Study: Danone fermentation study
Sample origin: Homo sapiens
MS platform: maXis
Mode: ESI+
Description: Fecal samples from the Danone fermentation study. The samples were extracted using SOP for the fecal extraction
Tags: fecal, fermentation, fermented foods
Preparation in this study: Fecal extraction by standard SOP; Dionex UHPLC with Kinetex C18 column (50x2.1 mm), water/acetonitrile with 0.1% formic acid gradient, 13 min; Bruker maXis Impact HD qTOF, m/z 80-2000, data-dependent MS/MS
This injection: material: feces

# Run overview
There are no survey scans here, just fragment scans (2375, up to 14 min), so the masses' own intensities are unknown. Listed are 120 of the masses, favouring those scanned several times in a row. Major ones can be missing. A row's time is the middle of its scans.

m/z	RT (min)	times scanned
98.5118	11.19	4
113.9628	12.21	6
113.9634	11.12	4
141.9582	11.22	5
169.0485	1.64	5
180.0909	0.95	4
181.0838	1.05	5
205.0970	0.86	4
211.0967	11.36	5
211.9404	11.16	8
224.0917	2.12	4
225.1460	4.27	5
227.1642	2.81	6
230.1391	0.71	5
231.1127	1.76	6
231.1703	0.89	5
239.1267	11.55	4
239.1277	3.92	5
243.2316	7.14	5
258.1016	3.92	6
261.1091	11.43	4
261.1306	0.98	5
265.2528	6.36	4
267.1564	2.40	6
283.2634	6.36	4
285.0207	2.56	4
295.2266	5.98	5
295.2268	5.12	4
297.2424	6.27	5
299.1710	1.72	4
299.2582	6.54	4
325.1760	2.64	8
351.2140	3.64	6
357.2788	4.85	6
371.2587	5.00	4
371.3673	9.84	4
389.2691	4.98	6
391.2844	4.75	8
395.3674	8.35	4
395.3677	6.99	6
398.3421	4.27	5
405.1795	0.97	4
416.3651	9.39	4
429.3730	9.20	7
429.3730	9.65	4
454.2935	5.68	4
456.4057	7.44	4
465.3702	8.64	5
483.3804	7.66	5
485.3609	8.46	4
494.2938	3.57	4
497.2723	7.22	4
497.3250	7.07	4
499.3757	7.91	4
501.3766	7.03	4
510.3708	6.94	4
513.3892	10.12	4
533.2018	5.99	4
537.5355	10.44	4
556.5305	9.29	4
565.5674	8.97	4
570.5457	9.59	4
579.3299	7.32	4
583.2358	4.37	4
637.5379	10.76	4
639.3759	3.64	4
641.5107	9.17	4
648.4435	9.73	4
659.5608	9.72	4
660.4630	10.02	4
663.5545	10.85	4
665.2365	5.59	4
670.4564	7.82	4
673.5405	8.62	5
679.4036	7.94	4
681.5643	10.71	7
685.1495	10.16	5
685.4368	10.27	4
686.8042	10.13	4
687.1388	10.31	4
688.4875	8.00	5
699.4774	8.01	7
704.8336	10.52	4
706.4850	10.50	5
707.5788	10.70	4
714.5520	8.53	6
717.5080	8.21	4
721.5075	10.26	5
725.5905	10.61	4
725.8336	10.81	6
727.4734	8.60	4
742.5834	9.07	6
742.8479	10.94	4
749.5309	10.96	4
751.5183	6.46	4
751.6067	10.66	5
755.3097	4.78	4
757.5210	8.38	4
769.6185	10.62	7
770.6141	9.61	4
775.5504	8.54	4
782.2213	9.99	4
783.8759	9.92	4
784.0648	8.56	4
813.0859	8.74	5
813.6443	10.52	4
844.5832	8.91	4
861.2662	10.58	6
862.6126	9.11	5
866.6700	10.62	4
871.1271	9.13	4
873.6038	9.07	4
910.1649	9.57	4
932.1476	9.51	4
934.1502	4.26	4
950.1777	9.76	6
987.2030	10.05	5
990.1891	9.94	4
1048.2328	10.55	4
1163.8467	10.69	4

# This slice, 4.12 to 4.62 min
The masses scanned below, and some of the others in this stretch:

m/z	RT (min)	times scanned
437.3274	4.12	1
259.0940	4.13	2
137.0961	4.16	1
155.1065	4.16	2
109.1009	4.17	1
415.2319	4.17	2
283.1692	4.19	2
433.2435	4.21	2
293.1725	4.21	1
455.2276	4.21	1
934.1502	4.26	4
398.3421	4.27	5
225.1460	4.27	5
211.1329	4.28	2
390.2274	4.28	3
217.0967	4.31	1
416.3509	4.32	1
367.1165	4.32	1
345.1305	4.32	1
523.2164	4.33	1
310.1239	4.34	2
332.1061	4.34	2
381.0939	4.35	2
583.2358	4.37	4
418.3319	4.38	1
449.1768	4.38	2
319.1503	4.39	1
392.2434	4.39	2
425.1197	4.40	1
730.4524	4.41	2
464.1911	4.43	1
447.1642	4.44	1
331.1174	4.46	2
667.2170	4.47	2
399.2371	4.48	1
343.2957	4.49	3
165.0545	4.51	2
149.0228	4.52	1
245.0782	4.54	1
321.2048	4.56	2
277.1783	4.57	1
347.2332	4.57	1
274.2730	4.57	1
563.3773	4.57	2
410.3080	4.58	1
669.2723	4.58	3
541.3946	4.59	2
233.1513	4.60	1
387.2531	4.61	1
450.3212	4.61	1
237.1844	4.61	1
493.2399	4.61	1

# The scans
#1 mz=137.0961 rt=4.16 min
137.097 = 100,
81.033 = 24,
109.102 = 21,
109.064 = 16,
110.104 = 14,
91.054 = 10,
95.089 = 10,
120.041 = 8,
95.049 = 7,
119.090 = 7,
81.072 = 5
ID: Best ion formula, uncertain: C9H13O+.

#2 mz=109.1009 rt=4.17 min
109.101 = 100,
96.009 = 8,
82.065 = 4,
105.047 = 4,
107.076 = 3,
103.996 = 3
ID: Composition C8H13+; not identified further. This scan alone may not settle the call.

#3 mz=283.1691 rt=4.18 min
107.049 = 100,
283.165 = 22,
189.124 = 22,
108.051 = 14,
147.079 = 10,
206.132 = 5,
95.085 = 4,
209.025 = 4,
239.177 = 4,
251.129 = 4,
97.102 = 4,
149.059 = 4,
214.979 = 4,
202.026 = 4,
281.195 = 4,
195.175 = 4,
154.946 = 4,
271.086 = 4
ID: Likely formula C19H22O2 ([M+H]+, ion C19H23O2+).
Peak formulas, by exact mass:
- 149.059 C9H9O2+
- 107.049 C7H7O+
- 97.102 C7H13+
- 95.085 C7H11+

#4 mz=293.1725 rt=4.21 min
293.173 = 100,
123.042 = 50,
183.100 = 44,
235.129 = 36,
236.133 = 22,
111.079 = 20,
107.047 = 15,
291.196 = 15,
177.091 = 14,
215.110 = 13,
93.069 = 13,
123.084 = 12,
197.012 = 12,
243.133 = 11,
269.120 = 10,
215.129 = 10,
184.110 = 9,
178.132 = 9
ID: Best ion formula, uncertain: C15H26NaO4+. This scan alone may not settle the call.

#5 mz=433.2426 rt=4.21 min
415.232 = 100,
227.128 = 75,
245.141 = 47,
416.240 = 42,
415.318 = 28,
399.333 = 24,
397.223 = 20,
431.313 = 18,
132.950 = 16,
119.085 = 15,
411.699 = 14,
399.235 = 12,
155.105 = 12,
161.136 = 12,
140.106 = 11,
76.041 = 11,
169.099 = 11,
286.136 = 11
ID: Composition C21H37O9+; not identified further. This scan alone may not settle the call.

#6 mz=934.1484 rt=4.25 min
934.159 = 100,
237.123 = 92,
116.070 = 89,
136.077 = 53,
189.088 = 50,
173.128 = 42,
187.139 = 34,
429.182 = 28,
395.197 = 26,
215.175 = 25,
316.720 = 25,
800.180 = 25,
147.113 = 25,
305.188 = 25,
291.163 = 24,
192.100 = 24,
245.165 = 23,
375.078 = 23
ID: Fragments with one fitting formula: 173.128 C8H17N2O2+, 147.113 C6H15N2O2+.

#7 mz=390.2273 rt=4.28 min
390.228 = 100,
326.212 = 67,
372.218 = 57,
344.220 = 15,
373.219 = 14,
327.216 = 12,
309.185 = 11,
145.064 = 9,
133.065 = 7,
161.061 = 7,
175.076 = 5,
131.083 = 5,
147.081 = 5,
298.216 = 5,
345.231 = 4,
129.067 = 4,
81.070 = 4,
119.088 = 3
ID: Composition C22H32NO5+; not identified further.
Peak formulas, by exact mass:
- 390.228 C22H32NO5+ (precursor)
- 372.218 C22H30NO4+
- 344.220 C21H30NO3+
- 326.212 C21H28NO2+
- 309.185 C21H25O2+
- 298.216 C20H28NO+
- 147.081 C10H11O+
- 145.064 C10H9O+
- 133.065 C9H9O+
- 81.070 C6H9+

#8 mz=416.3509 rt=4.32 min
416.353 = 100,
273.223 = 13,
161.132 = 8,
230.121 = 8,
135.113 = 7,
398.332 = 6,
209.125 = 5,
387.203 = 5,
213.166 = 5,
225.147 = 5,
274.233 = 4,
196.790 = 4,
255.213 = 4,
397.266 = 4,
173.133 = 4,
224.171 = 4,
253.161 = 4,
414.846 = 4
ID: Composition C27H46NO2+; not identified further. This scan alone may not settle the call.

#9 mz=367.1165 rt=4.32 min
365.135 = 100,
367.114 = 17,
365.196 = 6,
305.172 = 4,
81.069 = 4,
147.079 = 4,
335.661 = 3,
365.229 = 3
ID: Best ion formula, uncertain: C19H20NaO6+. This scan alone may not settle the call. Much of the strong signal is not assigned to this ion.

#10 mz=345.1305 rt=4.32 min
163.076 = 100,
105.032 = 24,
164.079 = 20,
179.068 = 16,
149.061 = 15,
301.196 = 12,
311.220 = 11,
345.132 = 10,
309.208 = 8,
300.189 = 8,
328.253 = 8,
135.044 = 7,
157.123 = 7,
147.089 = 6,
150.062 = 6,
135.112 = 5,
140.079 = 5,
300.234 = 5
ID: Best ion formula, uncertain: C17H22NaO6+.
Peak formulas, by exact mass:
- 345.132 C17H22NaO6+ (precursor)
- 179.068 C8H12NaO3+
- 163.076 C10H11O2+
- 135.044 C8H7O2+
- 105.032 C5H6NaO+

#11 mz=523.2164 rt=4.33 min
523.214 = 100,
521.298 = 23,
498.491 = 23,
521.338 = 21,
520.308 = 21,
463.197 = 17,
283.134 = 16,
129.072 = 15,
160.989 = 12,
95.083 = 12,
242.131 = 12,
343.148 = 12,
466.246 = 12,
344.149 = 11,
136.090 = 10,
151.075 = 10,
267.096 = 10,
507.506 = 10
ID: Best ion formula, uncertain: C24H36NaO11+. This scan alone may not settle the call.

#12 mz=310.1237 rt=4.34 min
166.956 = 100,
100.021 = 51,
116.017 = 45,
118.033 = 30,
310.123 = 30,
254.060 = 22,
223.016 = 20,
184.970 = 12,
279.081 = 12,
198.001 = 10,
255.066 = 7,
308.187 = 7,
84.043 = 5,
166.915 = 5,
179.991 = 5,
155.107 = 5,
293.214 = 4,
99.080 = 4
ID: Precursor loses CH5N to 279.081, C4H8 to 254.060.

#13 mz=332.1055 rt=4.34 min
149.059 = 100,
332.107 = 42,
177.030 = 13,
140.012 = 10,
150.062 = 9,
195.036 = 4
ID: Best ion formula, uncertain: C18H19ClNO3+. This scan alone may not settle the call.
Peak formulas, by exact mass:
- 332.107 C18H19ClNO3+ (precursor)
- 149.059 C9H9O2+

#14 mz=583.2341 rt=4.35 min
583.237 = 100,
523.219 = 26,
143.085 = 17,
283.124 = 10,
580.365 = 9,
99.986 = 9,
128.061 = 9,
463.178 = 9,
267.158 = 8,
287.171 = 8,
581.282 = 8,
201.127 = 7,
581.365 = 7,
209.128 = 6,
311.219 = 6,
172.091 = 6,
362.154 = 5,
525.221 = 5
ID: Best ion formula, uncertain: C26H40NaO13+. This scan alone may not settle the call.

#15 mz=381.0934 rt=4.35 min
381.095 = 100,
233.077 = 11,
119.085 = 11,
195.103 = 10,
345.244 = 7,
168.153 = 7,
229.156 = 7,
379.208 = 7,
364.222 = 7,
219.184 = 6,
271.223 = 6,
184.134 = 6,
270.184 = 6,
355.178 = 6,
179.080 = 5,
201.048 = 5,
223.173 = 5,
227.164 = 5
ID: Best ion formula, uncertain: C19H18NaO7+. This scan alone may not settle the call.

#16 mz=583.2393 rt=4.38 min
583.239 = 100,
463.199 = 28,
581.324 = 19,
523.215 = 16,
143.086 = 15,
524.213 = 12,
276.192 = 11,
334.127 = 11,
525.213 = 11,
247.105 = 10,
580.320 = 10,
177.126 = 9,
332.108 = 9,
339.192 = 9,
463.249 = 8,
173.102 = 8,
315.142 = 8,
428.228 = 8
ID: Best ion formula, uncertain: C28H39O13+. This scan alone may not settle the call.

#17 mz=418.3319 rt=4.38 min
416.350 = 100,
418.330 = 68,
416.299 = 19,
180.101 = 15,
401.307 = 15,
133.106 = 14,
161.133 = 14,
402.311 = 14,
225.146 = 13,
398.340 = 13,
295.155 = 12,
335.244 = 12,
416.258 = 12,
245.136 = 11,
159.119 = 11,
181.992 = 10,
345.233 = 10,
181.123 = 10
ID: Best ion formula, uncertain: C26H44NO3+.

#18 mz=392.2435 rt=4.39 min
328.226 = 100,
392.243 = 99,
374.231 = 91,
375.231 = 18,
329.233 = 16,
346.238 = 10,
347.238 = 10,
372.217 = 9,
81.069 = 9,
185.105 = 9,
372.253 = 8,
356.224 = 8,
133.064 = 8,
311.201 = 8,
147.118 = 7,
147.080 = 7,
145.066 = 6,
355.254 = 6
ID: Likely formula C22H33NO5 ([M+H]+, ion C22H34NO5+).
Peak formulas, by exact mass:
- 392.243 C22H34NO5+ (precursor)
- 374.231 C22H32NO4+
- 346.238 C21H32NO3+
- 328.226 C21H30NO2+
- 311.201 C21H27O2+
- 147.080 C10H11O+
- 133.064 C9H9O+
- 81.069 C6H9+
Candidates for C22H33NO5 [M+H]+, with the chance of each:
- 6% CCC1C(O)C2C(C)C(=O)OC23CC(C2CC(C)C(=O)O2)N2CCCCC1C23
- 5% CCC1C(O)C2C(C)C(=O)OC3C2C2C1CCCCN2C3C1CC(C)C(=O)O1
- 3% CC1(C)CCCC23C(O)OC(C)(CCC12)C3CCC1=CCN(CC(=O)O)C1=O
- 86% none of these

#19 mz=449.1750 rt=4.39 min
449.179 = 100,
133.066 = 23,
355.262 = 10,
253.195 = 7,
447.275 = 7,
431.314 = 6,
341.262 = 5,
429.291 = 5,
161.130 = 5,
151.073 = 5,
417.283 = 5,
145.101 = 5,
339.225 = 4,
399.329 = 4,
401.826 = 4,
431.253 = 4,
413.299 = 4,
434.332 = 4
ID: Fragments with one fitting formula: 145.101 C11H13+.

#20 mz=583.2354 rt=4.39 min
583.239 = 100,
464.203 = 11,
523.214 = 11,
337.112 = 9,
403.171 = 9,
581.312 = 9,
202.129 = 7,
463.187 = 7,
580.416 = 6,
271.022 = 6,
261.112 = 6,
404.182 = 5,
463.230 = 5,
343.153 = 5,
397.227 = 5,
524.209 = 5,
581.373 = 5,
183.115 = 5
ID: Best ion formula, uncertain: C26H40NaO13+. This scan alone may not settle the call.

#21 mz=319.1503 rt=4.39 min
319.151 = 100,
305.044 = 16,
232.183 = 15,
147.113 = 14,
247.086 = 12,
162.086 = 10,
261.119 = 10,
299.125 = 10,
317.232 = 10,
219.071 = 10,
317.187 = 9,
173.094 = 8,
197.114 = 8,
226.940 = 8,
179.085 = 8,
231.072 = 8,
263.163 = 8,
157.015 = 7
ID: Best ion formula, uncertain: C16H24NaO5+. This scan alone may not settle the call.

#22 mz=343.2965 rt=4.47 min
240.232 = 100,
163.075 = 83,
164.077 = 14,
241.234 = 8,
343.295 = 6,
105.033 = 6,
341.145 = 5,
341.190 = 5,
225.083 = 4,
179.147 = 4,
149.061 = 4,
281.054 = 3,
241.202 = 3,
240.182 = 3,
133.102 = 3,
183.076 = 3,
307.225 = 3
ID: Best ion formula, uncertain: C19H39N2O3+. This scan alone may not settle the call.
Peak formulas, by exact mass:
- 343.295 C19H39N2O3+ (precursor)
- 240.232 C15H30NO+
- 163.075 C10H11O2+
- 105.033 C7H5O+

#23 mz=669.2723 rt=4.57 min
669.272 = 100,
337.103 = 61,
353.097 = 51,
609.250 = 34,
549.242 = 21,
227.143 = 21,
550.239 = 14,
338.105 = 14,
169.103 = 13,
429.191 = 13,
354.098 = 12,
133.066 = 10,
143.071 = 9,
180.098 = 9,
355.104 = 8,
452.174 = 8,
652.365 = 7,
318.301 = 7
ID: Best ion formula, uncertain: C30H46NaO15+. This scan alone may not settle the call.
Peak formulas, by exact mass:
- 669.272 C30H46NaO15+ (precursor)
- 609.250 C28H42NaO13+
- 227.143 C16H19O+

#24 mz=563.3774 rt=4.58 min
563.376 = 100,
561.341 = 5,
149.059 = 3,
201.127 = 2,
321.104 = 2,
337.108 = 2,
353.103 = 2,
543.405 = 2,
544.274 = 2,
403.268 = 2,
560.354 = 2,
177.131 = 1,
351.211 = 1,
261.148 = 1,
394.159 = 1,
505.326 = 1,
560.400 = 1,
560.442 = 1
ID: Composition C27H56NaO10+; not identified further. Another ion of the same compound would help confirm this.

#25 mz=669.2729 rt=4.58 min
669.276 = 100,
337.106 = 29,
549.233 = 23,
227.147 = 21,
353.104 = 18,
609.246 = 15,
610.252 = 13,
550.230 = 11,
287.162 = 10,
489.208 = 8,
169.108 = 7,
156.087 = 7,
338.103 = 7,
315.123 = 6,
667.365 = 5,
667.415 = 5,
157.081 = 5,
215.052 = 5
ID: Precursor loses C6H12O6 to 489.208. Fragments with one fitting formula: 169.108 C7H13N4O+.

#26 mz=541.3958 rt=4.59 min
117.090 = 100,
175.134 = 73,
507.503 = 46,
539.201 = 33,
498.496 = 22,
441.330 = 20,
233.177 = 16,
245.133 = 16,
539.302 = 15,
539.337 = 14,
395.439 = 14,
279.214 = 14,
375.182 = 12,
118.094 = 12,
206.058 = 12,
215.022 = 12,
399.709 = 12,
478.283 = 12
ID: [M+H]+ of C27H56O10, probably PPG (9), CC(O)COC(C)COC(C)COC(C)COC(C)COC(C)COC(C)COC(C)COC(C)CO.

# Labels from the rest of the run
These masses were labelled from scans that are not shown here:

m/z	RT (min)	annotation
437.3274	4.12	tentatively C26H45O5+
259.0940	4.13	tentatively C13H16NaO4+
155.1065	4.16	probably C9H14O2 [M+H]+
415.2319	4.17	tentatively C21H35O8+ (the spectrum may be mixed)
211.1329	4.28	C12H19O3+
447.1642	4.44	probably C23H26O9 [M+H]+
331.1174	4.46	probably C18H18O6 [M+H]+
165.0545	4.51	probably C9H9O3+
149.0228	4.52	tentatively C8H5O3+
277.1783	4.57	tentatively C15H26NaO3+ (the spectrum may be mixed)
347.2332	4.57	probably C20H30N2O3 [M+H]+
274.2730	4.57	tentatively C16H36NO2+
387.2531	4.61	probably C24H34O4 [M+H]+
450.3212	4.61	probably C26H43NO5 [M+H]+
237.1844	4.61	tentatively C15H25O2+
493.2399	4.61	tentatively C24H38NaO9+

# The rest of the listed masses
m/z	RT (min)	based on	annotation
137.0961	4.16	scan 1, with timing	probably [M+H-H2O]+ of the molecule that gives 155.1065 (C9H14O2)
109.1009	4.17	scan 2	probably C8H13+
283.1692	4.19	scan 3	probably C19H22O2 [M+H]+
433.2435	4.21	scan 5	probably C21H37O9+
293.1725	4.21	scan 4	tentatively C15H26NaO4+
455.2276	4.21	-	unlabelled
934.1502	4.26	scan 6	unlabelled
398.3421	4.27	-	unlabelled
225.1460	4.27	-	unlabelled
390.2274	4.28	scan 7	C22H32NO5+
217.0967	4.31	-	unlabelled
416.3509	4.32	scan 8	probably C27H46NO2+
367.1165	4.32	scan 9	tentatively C19H20NaO6+ (the spectrum may be mixed)
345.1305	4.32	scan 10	tentatively C17H22NaO6+
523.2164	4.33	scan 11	tentatively C24H36NaO11+
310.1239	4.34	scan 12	unlabelled
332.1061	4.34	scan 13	tentatively C18H19ClNO3+
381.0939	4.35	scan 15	tentatively C19H18NaO7+
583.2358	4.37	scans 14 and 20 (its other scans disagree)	tentatively C26H40NaO13+
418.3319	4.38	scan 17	tentatively C26H44NO3+
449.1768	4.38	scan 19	unlabelled
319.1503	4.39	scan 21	tentatively C16H24NaO5+
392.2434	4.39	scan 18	probably C22H33NO5 [M+H]+
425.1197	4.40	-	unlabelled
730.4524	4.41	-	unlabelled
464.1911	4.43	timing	probably [M+NH4]+ of the molecule that gives 447.1642 (C23H26O9)
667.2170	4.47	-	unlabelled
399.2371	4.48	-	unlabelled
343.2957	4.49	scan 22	tentatively C19H39N2O3+
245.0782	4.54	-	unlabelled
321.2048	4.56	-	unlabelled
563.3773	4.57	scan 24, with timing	probably [M+Na]+ of the molecule that gives 541.3946 (likely PPG (9)), usually a lab contaminant
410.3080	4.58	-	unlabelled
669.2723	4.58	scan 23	tentatively C30H46NaO15+
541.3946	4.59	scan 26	likely PPG (9), C27H56O10 [M+H]+, usually a lab contaminant
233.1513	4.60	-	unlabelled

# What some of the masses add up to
- At 4.16 min, 2 masses probably come from one molecule, C9H14O2: 155.1065 [M+H]+ and 137.0961 [M+H-H2O]+.
- At 4.44 min, 2 masses probably come from one molecule, C23H26O9: 447.1642 [M+H]+ and 464.1911 [M+NH4]+.
- At 4.59 min, 2 masses probably come from one molecule, likely PPG (9) (C27H56O10), usually a lab contaminant: 541.3946 [M+H]+ and 563.3773 [M+Na]+.